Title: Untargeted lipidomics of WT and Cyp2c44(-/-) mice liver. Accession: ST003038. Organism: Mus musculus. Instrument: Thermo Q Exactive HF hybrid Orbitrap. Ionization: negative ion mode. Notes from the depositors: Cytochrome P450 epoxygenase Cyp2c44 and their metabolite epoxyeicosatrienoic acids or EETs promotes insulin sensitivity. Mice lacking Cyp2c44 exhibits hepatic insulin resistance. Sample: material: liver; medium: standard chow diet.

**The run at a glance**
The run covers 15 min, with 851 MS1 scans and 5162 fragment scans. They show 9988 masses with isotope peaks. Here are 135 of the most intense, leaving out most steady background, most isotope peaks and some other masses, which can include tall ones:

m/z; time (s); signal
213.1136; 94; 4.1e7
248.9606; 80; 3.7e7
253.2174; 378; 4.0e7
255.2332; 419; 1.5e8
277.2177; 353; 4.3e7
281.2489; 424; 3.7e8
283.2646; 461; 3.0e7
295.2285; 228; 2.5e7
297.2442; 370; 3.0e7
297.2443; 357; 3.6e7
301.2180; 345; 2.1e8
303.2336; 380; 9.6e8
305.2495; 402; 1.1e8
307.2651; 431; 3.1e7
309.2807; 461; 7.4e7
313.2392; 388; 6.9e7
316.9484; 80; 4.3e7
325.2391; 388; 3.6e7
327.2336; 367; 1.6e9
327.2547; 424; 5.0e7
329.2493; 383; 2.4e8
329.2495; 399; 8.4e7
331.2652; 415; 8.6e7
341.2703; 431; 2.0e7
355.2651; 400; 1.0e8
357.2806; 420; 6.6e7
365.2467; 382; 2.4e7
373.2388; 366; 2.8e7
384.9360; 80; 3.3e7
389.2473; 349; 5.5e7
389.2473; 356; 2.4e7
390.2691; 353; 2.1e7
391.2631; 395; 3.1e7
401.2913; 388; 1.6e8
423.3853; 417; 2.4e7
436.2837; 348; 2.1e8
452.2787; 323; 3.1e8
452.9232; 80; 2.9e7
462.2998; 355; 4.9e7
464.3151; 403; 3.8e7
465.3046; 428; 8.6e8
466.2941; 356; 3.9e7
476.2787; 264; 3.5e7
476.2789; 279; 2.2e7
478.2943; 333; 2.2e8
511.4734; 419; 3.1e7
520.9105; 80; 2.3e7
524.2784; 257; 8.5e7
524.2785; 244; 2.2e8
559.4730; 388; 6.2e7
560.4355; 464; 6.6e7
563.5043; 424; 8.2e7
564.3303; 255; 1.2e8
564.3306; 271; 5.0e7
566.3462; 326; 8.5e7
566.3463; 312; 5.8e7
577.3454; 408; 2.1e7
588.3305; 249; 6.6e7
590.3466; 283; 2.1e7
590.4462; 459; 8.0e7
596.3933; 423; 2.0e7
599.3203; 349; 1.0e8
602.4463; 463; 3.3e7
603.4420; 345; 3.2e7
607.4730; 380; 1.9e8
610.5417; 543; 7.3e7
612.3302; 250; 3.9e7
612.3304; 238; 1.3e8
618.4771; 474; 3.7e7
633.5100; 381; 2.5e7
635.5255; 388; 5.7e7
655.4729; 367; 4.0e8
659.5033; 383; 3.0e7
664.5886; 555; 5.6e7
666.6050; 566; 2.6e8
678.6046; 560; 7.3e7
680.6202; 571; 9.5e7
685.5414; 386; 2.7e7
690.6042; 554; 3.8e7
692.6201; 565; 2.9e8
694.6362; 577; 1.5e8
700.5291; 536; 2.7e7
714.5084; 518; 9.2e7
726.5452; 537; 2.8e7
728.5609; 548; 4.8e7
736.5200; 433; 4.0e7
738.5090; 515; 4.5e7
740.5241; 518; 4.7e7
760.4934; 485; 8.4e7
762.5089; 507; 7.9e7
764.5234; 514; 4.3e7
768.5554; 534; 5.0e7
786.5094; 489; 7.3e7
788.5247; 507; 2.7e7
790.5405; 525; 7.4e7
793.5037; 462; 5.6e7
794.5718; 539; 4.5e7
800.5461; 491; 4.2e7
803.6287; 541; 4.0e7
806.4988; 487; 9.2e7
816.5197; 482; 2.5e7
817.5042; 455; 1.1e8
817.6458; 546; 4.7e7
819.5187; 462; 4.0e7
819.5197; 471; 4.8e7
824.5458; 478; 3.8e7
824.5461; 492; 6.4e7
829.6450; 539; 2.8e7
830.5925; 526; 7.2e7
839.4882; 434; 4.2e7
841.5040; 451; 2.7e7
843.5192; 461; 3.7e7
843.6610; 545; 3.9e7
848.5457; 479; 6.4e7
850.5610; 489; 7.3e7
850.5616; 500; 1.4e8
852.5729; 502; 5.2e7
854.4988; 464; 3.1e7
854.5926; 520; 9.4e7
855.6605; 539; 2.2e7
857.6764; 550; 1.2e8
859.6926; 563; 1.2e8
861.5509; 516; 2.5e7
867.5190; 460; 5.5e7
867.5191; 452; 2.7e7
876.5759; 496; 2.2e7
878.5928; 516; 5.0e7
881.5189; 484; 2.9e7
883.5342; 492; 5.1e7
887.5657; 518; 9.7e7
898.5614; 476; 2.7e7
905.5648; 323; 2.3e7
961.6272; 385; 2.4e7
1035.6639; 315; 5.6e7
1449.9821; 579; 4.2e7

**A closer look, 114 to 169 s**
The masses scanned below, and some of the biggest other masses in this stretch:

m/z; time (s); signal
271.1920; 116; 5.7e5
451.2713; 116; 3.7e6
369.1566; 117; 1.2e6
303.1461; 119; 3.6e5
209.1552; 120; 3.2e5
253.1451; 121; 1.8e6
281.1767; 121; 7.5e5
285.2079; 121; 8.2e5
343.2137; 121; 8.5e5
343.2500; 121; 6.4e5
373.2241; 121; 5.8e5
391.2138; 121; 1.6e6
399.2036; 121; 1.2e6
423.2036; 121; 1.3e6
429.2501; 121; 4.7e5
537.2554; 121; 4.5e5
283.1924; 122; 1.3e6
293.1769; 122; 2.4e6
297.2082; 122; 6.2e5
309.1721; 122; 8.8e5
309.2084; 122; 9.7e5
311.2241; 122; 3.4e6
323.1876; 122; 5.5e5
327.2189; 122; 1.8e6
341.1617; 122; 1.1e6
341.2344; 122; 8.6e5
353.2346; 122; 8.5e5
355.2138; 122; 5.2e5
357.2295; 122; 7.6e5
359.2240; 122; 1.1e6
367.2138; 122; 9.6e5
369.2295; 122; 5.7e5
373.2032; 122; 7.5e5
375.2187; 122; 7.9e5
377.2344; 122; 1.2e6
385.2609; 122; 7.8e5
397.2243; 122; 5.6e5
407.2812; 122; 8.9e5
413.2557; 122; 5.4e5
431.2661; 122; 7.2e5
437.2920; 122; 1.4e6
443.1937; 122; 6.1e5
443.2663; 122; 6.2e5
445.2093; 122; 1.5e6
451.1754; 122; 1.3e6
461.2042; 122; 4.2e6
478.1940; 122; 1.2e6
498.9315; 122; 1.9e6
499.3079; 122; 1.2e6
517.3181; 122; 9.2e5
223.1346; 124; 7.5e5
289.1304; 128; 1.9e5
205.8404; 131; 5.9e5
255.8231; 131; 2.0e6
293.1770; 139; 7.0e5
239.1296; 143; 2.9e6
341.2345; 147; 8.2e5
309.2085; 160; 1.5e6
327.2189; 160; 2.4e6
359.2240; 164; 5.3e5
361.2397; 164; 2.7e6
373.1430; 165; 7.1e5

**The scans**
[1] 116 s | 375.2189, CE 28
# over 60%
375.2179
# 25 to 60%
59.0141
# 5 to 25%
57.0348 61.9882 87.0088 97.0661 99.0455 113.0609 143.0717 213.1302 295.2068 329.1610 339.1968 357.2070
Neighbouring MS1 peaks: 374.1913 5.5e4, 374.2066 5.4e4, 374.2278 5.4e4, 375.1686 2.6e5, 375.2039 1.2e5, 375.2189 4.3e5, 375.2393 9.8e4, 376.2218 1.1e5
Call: Tentative composition C22H31O5-. The spectrum may be mixed.
Assigned peaks: m/z 57.0348 C3H5O- | m/z 59.0141 C2H3O2- | m/z 87.0088 C3H3O3- | m/z 97.0661 C6H9O- | m/z 99.0455 C5H7O2- | m/z 113.0609 C6H9O2- | m/z 143.0717 C7H11O3- | m/z 295.2068 C21H27O- (CH4O4 lost) | m/z 339.1968 C22H27O3- (2 H2O lost) | m/z 357.2070 C22H29O4- (H2O lost) | m/z 375.2179 C22H31O5- (precursor)

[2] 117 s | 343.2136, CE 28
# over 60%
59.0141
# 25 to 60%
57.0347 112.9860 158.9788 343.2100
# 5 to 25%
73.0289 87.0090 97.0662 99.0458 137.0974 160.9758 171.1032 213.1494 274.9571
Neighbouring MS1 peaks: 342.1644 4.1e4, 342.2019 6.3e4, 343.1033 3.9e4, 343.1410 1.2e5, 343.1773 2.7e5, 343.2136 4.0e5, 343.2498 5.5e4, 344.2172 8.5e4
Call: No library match. Formula: undetermined. Low-mass fragments fit 171.1032 C9H15O3-, 137.0974 C9H13O-, 99.0458 C5H7O2-, 97.0662 C6H9O-, 87.0090 C3H3O3-, 59.0141 C2H3O2-, 57.0347 C3H5O-. The spectrum may be mixed.

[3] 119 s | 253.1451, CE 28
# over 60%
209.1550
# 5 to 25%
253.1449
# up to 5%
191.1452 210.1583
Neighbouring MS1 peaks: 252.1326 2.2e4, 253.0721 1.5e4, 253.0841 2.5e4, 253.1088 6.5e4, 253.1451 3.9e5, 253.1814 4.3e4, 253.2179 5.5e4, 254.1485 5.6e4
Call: The ion is C14H21O4-.
Assigned peaks: m/z 209.1550 C13H21O2- (CO2 lost) | m/z 253.1449 C14H21O4- (precursor)

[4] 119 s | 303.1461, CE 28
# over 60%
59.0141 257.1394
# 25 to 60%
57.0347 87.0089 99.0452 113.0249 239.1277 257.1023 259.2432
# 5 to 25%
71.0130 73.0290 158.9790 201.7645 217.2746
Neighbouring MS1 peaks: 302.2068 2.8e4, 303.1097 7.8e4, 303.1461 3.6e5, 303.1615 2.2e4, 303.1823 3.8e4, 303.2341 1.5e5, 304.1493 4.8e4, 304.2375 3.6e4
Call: Tentative composition C14H23O7-.
Assigned peaks: m/z 57.0347 C3H5O- | m/z 59.0141 C2H3O2- | m/z 71.0130 C3H3O2- | m/z 73.0290 C3H5O2- | m/z 87.0089 C3H3O3- | m/z 99.0452 C5H7O2- | m/z 113.0249 C5H5O3- (C9H18O4 lost) | m/z 257.1023 C12H17O6- (C2H6O lost) | m/z 257.1394 C13H21O5- (CH2O2 lost)

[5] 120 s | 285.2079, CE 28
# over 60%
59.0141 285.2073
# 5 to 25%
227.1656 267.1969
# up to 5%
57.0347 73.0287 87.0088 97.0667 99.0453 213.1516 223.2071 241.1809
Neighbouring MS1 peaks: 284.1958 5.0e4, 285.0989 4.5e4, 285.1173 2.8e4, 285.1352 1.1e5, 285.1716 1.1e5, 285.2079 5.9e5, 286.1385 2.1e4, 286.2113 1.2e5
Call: The ion is C16H29O4-.
Assigned peaks: m/z 57.0347 C3H5O- | m/z 59.0141 C2H3O2- | m/z 87.0088 C3H3O3- (C13H26O lost) | m/z 223.2071 C15H27O- (CH2O3 lost) | m/z 227.1656 C13H23O3- (C3H6O lost) | m/z 267.1969 C16H27O3- (H2O lost) | m/z 285.2073 C16H29O4- (precursor)

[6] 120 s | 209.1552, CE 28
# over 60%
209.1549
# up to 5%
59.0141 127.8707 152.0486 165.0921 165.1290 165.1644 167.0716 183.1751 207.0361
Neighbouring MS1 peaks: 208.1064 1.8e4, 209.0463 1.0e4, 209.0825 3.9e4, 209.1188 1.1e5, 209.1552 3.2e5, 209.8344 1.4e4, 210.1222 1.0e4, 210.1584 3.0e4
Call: Likely formula C13H22O2 ([M-H]-, ion C13H21O2-).

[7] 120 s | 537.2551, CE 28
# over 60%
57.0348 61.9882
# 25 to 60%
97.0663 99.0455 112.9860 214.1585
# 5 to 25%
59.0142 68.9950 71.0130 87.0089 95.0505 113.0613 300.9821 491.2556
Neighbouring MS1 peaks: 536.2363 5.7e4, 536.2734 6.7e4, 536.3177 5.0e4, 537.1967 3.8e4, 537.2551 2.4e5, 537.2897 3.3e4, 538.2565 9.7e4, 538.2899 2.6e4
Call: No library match. Formula: undetermined. Low-mass fragments fit 113.0613 C6H9O2-, 99.0455 C5H7O2-, 97.0663 C6H9O-, 95.0505 C6H7O-, 87.0089 C3H3O3-, 59.0142 C2H3O2-, 57.0348 C3H5O-.

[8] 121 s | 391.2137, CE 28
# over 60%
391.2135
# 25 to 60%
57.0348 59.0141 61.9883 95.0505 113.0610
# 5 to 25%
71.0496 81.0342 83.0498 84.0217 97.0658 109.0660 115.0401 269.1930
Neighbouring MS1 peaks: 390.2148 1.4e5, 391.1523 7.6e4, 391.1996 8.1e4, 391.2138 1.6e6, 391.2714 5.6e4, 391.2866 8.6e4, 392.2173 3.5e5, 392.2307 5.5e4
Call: Tentative composition C22H31O6-.
Assigned peaks: m/z 57.0348 C3H5O- | m/z 59.0141 C2H3O2- | m/z 71.0496 C4H7O- | m/z 81.0342 C5H5O- | m/z 83.0498 C5H7O- | m/z 95.0505 C6H7O- | m/z 97.0658 C6H9O- | m/z 109.0660 C7H9O- | m/z 113.0610 C6H9O2- | m/z 115.0401 C5H7O3- | m/z 391.2135 C22H31O6- (precursor)

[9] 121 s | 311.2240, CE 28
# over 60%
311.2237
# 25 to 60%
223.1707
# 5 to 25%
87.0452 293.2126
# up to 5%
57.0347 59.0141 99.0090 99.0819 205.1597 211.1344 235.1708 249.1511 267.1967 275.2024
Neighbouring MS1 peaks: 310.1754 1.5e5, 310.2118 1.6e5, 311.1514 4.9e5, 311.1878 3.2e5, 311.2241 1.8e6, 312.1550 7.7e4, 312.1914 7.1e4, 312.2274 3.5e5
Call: C18H32O4, [M-H]-: FA 18:2;O2 or an isomer (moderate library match). (fatty acid).
Assigned peaks: m/z 57.0347 C3H5O- | m/z 59.0141 C2H3O2- | m/z 87.0452 C4H7O2- | m/z 223.1707 C14H23O2- (C4H8O2 lost) | m/z 235.1708 C15H23O2- (C3H8O2 lost) | m/z 275.2024 C18H27O2- (2 H2O lost) | m/z 293.2126 C18H29O3- (H2O lost) | m/z 311.2237 C18H31O4- (precursor)

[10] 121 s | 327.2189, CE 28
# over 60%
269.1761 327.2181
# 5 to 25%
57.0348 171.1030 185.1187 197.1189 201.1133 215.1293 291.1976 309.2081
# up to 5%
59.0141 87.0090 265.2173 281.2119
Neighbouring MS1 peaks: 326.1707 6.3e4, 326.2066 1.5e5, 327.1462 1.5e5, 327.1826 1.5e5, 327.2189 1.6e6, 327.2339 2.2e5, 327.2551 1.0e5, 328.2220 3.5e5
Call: Tentative composition C18H31O5-.
Assigned peaks: m/z 57.0348 C3H5O- | m/z 59.0141 C2H3O2- | m/z 87.0090 C3H3O3- | m/z 171.1030 C9H15O3- (C9H16O2 lost) | m/z 185.1187 C10H17O3- (C8H14O2 lost) | m/z 197.1189 C11H17O3- (C7H14O2 lost) | m/z 201.1133 C10H17O4- (C8H14O lost) | m/z 215.1293 C11H19O4- (C7H12O lost) | m/z 265.2173 C17H29O2- (CH2O3 lost) | m/z 269.1761 C15H25O4- (C3H6O lost) | m/z 281.2119 C17H29O3- (CH2O2 lost) | m/z 291.1976 C18H27O3- (2 H2O lost) | m/z 309.2081 C18H29O4- (H2O lost) | m/z 327.2181 C18H31O5- (precursor)

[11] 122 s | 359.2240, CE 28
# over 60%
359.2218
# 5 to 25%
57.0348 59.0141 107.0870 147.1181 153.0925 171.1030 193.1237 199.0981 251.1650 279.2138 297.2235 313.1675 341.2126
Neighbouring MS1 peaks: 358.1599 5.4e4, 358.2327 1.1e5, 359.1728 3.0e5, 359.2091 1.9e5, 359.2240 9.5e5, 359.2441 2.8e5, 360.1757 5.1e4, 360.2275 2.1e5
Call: The ion is C22H31O4-.
Assigned peaks: m/z 57.0348 C3H5O- | m/z 59.0141 C2H3O2- | m/z 107.0870 C8H11- | m/z 147.1181 C11H15- | m/z 153.0925 C9H13O2- | m/z 171.1030 C9H15O3- (C13H16O lost) | m/z 193.1237 C12H17O2- (C10H14O2 lost) | m/z 199.0981 C10H15O4- (C12H16 lost) | m/z 251.1650 C15H23O3- (C7H8O lost) | m/z 297.2235 C21H29O- (CH2O3 lost) | m/z 341.2126 C22H29O3- (H2O lost) | m/z 359.2218 C22H31O4- (precursor)

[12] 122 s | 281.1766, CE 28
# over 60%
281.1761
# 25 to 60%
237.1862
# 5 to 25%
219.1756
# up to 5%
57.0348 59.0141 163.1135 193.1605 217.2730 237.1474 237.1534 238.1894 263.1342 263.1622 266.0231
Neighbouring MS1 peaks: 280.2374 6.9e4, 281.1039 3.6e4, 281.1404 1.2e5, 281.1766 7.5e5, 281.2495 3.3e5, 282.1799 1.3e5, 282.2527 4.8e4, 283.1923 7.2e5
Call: Likely formula C16H26O4 ([M-H]-, ion C16H25O4-).
Assigned peaks: m/z 59.0141 C2H3O2- | m/z 219.1756 C15H23O- (CH2O3 lost) | m/z 237.1862 C15H25O2- (CO2 lost) | m/z 281.1761 C16H25O4- (precursor)

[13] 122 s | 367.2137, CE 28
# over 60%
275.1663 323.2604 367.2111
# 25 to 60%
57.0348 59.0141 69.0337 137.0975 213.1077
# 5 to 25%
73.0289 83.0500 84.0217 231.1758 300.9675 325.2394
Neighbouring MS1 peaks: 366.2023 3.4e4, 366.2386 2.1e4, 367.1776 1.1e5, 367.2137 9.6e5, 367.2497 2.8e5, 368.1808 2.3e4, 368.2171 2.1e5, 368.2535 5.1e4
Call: Tentative composition C20H31O6-. This scan alone may not settle the call.
Assigned peaks: m/z 57.0348 C3H5O- | m/z 59.0141 C2H3O2- | m/z 69.0337 C4H5O- | m/z 73.0289 C3H5O2- | m/z 83.0500 C5H7O- | m/z 137.0975 C9H13O- | m/z 231.1758 C16H23O- (C4H8O5 lost) | m/z 275.1663 C17H23O3- (C3H8O3 lost) | m/z 367.2111 C20H31O6- (precursor)

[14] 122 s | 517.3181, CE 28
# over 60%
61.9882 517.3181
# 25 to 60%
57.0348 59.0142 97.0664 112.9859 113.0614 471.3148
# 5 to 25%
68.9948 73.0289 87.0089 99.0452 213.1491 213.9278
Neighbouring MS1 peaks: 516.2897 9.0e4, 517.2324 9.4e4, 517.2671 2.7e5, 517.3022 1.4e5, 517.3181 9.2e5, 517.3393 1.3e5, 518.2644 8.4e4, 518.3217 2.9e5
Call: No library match. Formula: undetermined. Low-mass fragments fit 113.0614 C6H9O2-, 99.0452 C5H7O2-, 97.0664 C6H9O-, 87.0089 C3H3O3-, 59.0142 C2H3O2-, 57.0348 C3H5O-.

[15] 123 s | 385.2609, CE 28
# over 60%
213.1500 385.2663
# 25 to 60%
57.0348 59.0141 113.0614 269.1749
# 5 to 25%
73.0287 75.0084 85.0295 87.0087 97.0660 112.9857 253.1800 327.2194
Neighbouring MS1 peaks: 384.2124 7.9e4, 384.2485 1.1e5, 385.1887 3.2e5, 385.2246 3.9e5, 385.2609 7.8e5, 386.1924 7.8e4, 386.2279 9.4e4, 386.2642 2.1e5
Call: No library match. Tentative formulas, best first: C21H37O6-, score 0.86. If right, neutral C21H38O6, [M-H]-. Assuming C21H37O6-: peaks explained: 327.2194 C18H31O5-, 213.1500 C12H21O3-, 113.0614 C6H9O2-, 97.0660 C6H9O-, 87.0087 C3H3O3-, 85.0295 C4H5O2-, 75.0084 C2H3O3-, 73.0287 C3H5O2-, 59.0141 C2H3O2-, 57.0348 C3H5O-. The spectrum may be mixed.

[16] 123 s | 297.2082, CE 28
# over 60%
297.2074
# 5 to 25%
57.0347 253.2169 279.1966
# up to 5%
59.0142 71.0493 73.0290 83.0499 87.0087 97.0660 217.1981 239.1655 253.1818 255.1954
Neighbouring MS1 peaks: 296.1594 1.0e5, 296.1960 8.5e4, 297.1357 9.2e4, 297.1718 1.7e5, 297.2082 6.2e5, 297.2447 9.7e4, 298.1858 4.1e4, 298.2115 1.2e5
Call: The ion is C17H29O4-.
Assigned peaks: m/z 57.0347 C3H5O- | m/z 59.0142 C2H3O2- | m/z 73.0290 C3H5O2- | m/z 83.0499 C5H7O- | m/z 87.0087 C3H3O3- | m/z 97.0660 C6H9O- | m/z 239.1655 C14H23O3- (C3H6O lost) | m/z 253.1818 C15H25O3- (C2H4O lost) | m/z 253.2169 C16H29O2- (CO2 lost) | m/z 279.1966 C17H27O3- (H2O lost) | m/z 297.2074 C17H29O4- (precursor)

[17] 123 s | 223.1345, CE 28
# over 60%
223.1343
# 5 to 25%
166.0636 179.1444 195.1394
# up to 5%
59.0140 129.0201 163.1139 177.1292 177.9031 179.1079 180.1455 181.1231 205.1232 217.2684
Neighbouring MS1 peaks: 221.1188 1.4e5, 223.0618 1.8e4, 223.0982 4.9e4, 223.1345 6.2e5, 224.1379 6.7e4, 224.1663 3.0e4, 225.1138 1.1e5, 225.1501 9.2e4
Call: The ion is C13H19O3-.
Assigned peaks: m/z 59.0140 C2H3O2- (C11H16O lost) | m/z 163.1139 C11H15O- (C2H4O2 lost) | m/z 166.0636 C9H10O3-• | m/z 177.1292 C12H17O- (CH2O2 lost) | m/z 179.1079 C11H15O2- (C2H4O lost) | m/z 179.1444 C12H19O- (CO2 lost) | m/z 181.1231 C11H17O2- (C2H2O lost) | m/z 195.1394 C12H19O2- (CO lost) | m/z 205.1232 C13H17O2- (H2O lost) | m/z 223.1343 C13H19O3- (precursor)

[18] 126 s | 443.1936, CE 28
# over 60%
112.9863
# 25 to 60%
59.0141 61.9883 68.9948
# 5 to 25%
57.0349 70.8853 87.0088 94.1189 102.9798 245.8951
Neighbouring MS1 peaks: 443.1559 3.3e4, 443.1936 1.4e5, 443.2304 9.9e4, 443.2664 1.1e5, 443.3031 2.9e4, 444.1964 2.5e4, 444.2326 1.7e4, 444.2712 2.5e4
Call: Tentative composition C21H31O10-. Another ion of the same compound would help confirm this. Some main peaks are unassigned, so the spectrum may be mixed. The spectrum may be mixed.

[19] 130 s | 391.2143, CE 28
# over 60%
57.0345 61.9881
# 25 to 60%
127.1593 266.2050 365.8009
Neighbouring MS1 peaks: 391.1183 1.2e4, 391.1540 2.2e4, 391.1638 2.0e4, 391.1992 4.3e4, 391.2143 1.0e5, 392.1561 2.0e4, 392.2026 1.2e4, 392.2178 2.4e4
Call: Tentative composition C22H31O6-. This scan alone may not settle the call. The spectrum may be mixed.

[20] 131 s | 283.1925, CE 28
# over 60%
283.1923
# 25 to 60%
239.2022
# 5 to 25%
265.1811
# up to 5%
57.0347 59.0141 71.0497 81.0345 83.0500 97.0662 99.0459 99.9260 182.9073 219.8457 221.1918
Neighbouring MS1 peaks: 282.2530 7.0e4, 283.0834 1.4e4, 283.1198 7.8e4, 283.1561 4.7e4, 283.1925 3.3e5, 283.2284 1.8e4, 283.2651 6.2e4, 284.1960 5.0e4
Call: The ion is C16H27O4-.
Assigned peaks: m/z 57.0347 C3H5O- | m/z 59.0141 C2H3O2- | m/z 71.0497 C4H7O- | m/z 81.0345 C5H5O- | m/z 83.0500 C5H7O- | m/z 97.0662 C6H9O- (C10H18O3 lost) | m/z 99.0459 C5H7O2- (C11H20O2 lost) | m/z 221.1918 C15H25O- (CH2O3 lost) | m/z 239.2022 C15H27O2- (CO2 lost) | m/z 265.1811 C16H25O3- (H2O lost) | m/z 283.1923 C16H27O4- (precursor)

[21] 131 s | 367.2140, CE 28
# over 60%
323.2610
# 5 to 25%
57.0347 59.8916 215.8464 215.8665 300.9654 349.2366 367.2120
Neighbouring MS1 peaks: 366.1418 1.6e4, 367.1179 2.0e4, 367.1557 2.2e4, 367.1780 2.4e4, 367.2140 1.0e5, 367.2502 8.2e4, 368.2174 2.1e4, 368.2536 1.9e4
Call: Tentative composition C20H31O6-. This scan alone may not settle the call. The spectrum may be mixed.

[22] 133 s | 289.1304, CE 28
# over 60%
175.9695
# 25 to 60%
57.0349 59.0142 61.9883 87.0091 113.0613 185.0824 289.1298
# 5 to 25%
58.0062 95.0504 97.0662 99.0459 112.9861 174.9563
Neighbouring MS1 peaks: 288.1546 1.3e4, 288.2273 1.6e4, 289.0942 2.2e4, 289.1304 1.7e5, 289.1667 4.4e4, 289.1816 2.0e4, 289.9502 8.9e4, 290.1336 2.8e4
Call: Tentative composition C13H21O7-. This scan alone may not settle the call.
Assigned peaks: m/z 57.0349 C3H5O- | m/z 59.0142 C2H3O2- | m/z 87.0091 C3H3O3- | m/z 95.0504 C6H7O- (C7H14O6 lost) | m/z 97.0662 C6H9O- (C7H12O6 lost) | m/z 99.0459 C5H7O2- (C8H14O5 lost) | m/z 113.0613 C6H9O2- (C7H12O5 lost) | m/z 185.0824 C9H13O4- (C4H8O3 lost) | m/z 289.1298 C13H21O7- (precursor)

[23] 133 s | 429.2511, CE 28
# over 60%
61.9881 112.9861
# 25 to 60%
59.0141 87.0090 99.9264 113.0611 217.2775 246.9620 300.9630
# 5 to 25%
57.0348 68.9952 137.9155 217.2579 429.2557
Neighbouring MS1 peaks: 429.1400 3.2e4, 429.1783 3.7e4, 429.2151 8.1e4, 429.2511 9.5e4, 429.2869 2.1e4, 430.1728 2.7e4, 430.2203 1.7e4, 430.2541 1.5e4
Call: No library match. Formula: undetermined. Low-mass fragments fit 113.0611 C6H9O2-, 87.0090 C3H3O3-, 59.0141 C2H3O2-, 57.0348 C3H5O-. The spectrum may be mixed.

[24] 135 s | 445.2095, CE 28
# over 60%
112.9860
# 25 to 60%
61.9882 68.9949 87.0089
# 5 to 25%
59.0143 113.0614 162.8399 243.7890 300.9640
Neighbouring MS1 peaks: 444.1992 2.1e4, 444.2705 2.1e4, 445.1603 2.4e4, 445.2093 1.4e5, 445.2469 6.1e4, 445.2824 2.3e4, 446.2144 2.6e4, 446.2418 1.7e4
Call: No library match. Formula: undetermined. Low-mass fragments fit 113.0614 C6H9O2-, 87.0089 C3H3O3-, 59.0143 C2H3O2-.

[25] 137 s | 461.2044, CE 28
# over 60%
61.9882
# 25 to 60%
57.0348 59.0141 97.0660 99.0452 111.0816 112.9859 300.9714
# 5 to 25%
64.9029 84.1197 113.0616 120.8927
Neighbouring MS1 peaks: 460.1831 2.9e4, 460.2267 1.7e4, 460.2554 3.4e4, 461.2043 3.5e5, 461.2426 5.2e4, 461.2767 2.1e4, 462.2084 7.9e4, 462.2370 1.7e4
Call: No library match. Formula: undetermined. Low-mass fragments fit 113.0616 C6H9O2-, 111.0816 C7H11O-, 99.0452 C5H7O2-, 97.0660 C6H9O-, 59.0141 C2H3O2-, 57.0348 C3H5O-.

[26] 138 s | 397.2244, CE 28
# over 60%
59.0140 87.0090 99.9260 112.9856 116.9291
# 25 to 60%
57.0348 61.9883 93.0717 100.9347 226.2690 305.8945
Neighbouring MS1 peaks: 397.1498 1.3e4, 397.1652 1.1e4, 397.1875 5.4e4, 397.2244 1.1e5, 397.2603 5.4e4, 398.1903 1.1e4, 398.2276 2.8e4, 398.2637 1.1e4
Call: Tentative composition C21H33O7-. This scan alone may not settle the call. The spectrum may be mixed.

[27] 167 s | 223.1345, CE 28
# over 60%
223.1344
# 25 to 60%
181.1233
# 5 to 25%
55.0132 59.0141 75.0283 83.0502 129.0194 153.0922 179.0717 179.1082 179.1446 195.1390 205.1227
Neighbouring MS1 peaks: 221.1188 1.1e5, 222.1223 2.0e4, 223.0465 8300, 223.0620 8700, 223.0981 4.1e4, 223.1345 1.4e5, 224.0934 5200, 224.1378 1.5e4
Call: The ion is C13H19O3-.
Assigned peaks: m/z 59.0141 C2H3O2- (C11H16O lost) | m/z 83.0502 C5H7O- (C8H12O2 lost) | m/z 153.0922 C9H13O2- (C4H6O lost) | m/z 179.0717 C10H11O3- (C3H8 lost) | m/z 179.1082 C11H15O2- (C2H4O lost) | m/z 179.1446 C12H19O- (CO2 lost) | m/z 181.1233 C11H17O2- (C2H2O lost) | m/z 195.1390 C12H19O2- (CO lost) | m/z 223.1344 C13H19O3- (precursor)

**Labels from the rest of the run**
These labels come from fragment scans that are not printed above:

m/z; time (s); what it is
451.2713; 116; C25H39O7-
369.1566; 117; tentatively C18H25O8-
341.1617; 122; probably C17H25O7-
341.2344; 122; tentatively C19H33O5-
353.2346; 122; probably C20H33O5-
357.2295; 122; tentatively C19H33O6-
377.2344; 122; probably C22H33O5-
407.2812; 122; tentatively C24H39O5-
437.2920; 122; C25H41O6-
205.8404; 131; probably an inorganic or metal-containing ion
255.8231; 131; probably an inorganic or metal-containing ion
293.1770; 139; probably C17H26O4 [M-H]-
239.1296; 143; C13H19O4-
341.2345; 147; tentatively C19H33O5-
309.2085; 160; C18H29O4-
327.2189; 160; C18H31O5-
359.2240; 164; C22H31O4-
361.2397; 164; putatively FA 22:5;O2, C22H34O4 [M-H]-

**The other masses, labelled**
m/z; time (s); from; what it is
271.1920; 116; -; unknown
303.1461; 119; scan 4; tentatively C14H23O7-
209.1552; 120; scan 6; probably C13H22O2 [M-H]-
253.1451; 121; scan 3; C14H21O4-
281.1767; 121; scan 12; probably C16H26O4 [M-H]-
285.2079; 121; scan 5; C16H29O4-
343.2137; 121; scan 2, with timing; probably [M+HCOO]- of the molecule that gives 357.2295 (tentatively C17H30O4)
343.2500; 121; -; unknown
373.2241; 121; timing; probably [M+HCOO]- of the molecule that gives 327.2189 (tentatively C18H32O5)
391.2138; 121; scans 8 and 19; tentatively C22H31O6-
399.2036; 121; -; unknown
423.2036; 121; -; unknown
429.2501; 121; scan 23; unknown
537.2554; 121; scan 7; unknown
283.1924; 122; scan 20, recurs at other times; C16H27O4- (perhaps background, or a peak's tail)
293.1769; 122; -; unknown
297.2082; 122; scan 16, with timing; probably [M-H]- of the molecule that gives 357.2295 (tentatively C17H30O4)
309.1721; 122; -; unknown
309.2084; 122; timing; probably [M-H-H2O]- of the molecule that gives 327.2189 (tentatively C18H32O5)
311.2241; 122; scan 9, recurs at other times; tentatively FA 18:2;O2 or an isomer, C18H32O4 [M-H]- (perhaps background, or a peak's tail)
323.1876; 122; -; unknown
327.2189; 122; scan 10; tentatively C18H31O5-, which with 373.2241 and 309.2084 fits [M-H]- of C18H32O5
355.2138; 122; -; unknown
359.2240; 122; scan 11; C22H31O4-
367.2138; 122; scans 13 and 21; tentatively C20H31O6-
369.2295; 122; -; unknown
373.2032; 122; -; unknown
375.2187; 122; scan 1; tentatively C22H31O5- (the spectrum may be mixed)
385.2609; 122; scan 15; unknown
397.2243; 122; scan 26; tentatively C21H33O7- (the spectrum may be mixed)
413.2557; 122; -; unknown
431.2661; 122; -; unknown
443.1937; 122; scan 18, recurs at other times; tentatively C21H31O10- (the spectrum may be mixed) (perhaps background, or a peak's tail)
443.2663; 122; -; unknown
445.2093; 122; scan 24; unknown
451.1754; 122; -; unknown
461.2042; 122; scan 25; unknown
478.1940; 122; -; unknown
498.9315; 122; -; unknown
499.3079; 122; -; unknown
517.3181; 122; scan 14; unknown
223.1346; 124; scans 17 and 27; C13H19O3-
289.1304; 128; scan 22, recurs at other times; tentatively C13H21O7- (perhaps background, or a peak's tail)
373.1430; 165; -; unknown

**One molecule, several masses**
- At 122 s, 3 masses probably come from one molecule, C18H32O5: 327.2189 [M-H]-, 373.2241 [M+HCOO]- and 309.2084 [M-H-H2O]-.
- At 122 s, 3 masses probably come from one molecule, C17H30O4: 357.2295 [M+CH3COO]-, 297.2082 [M-H]- and 343.2137 [M+HCOO]-.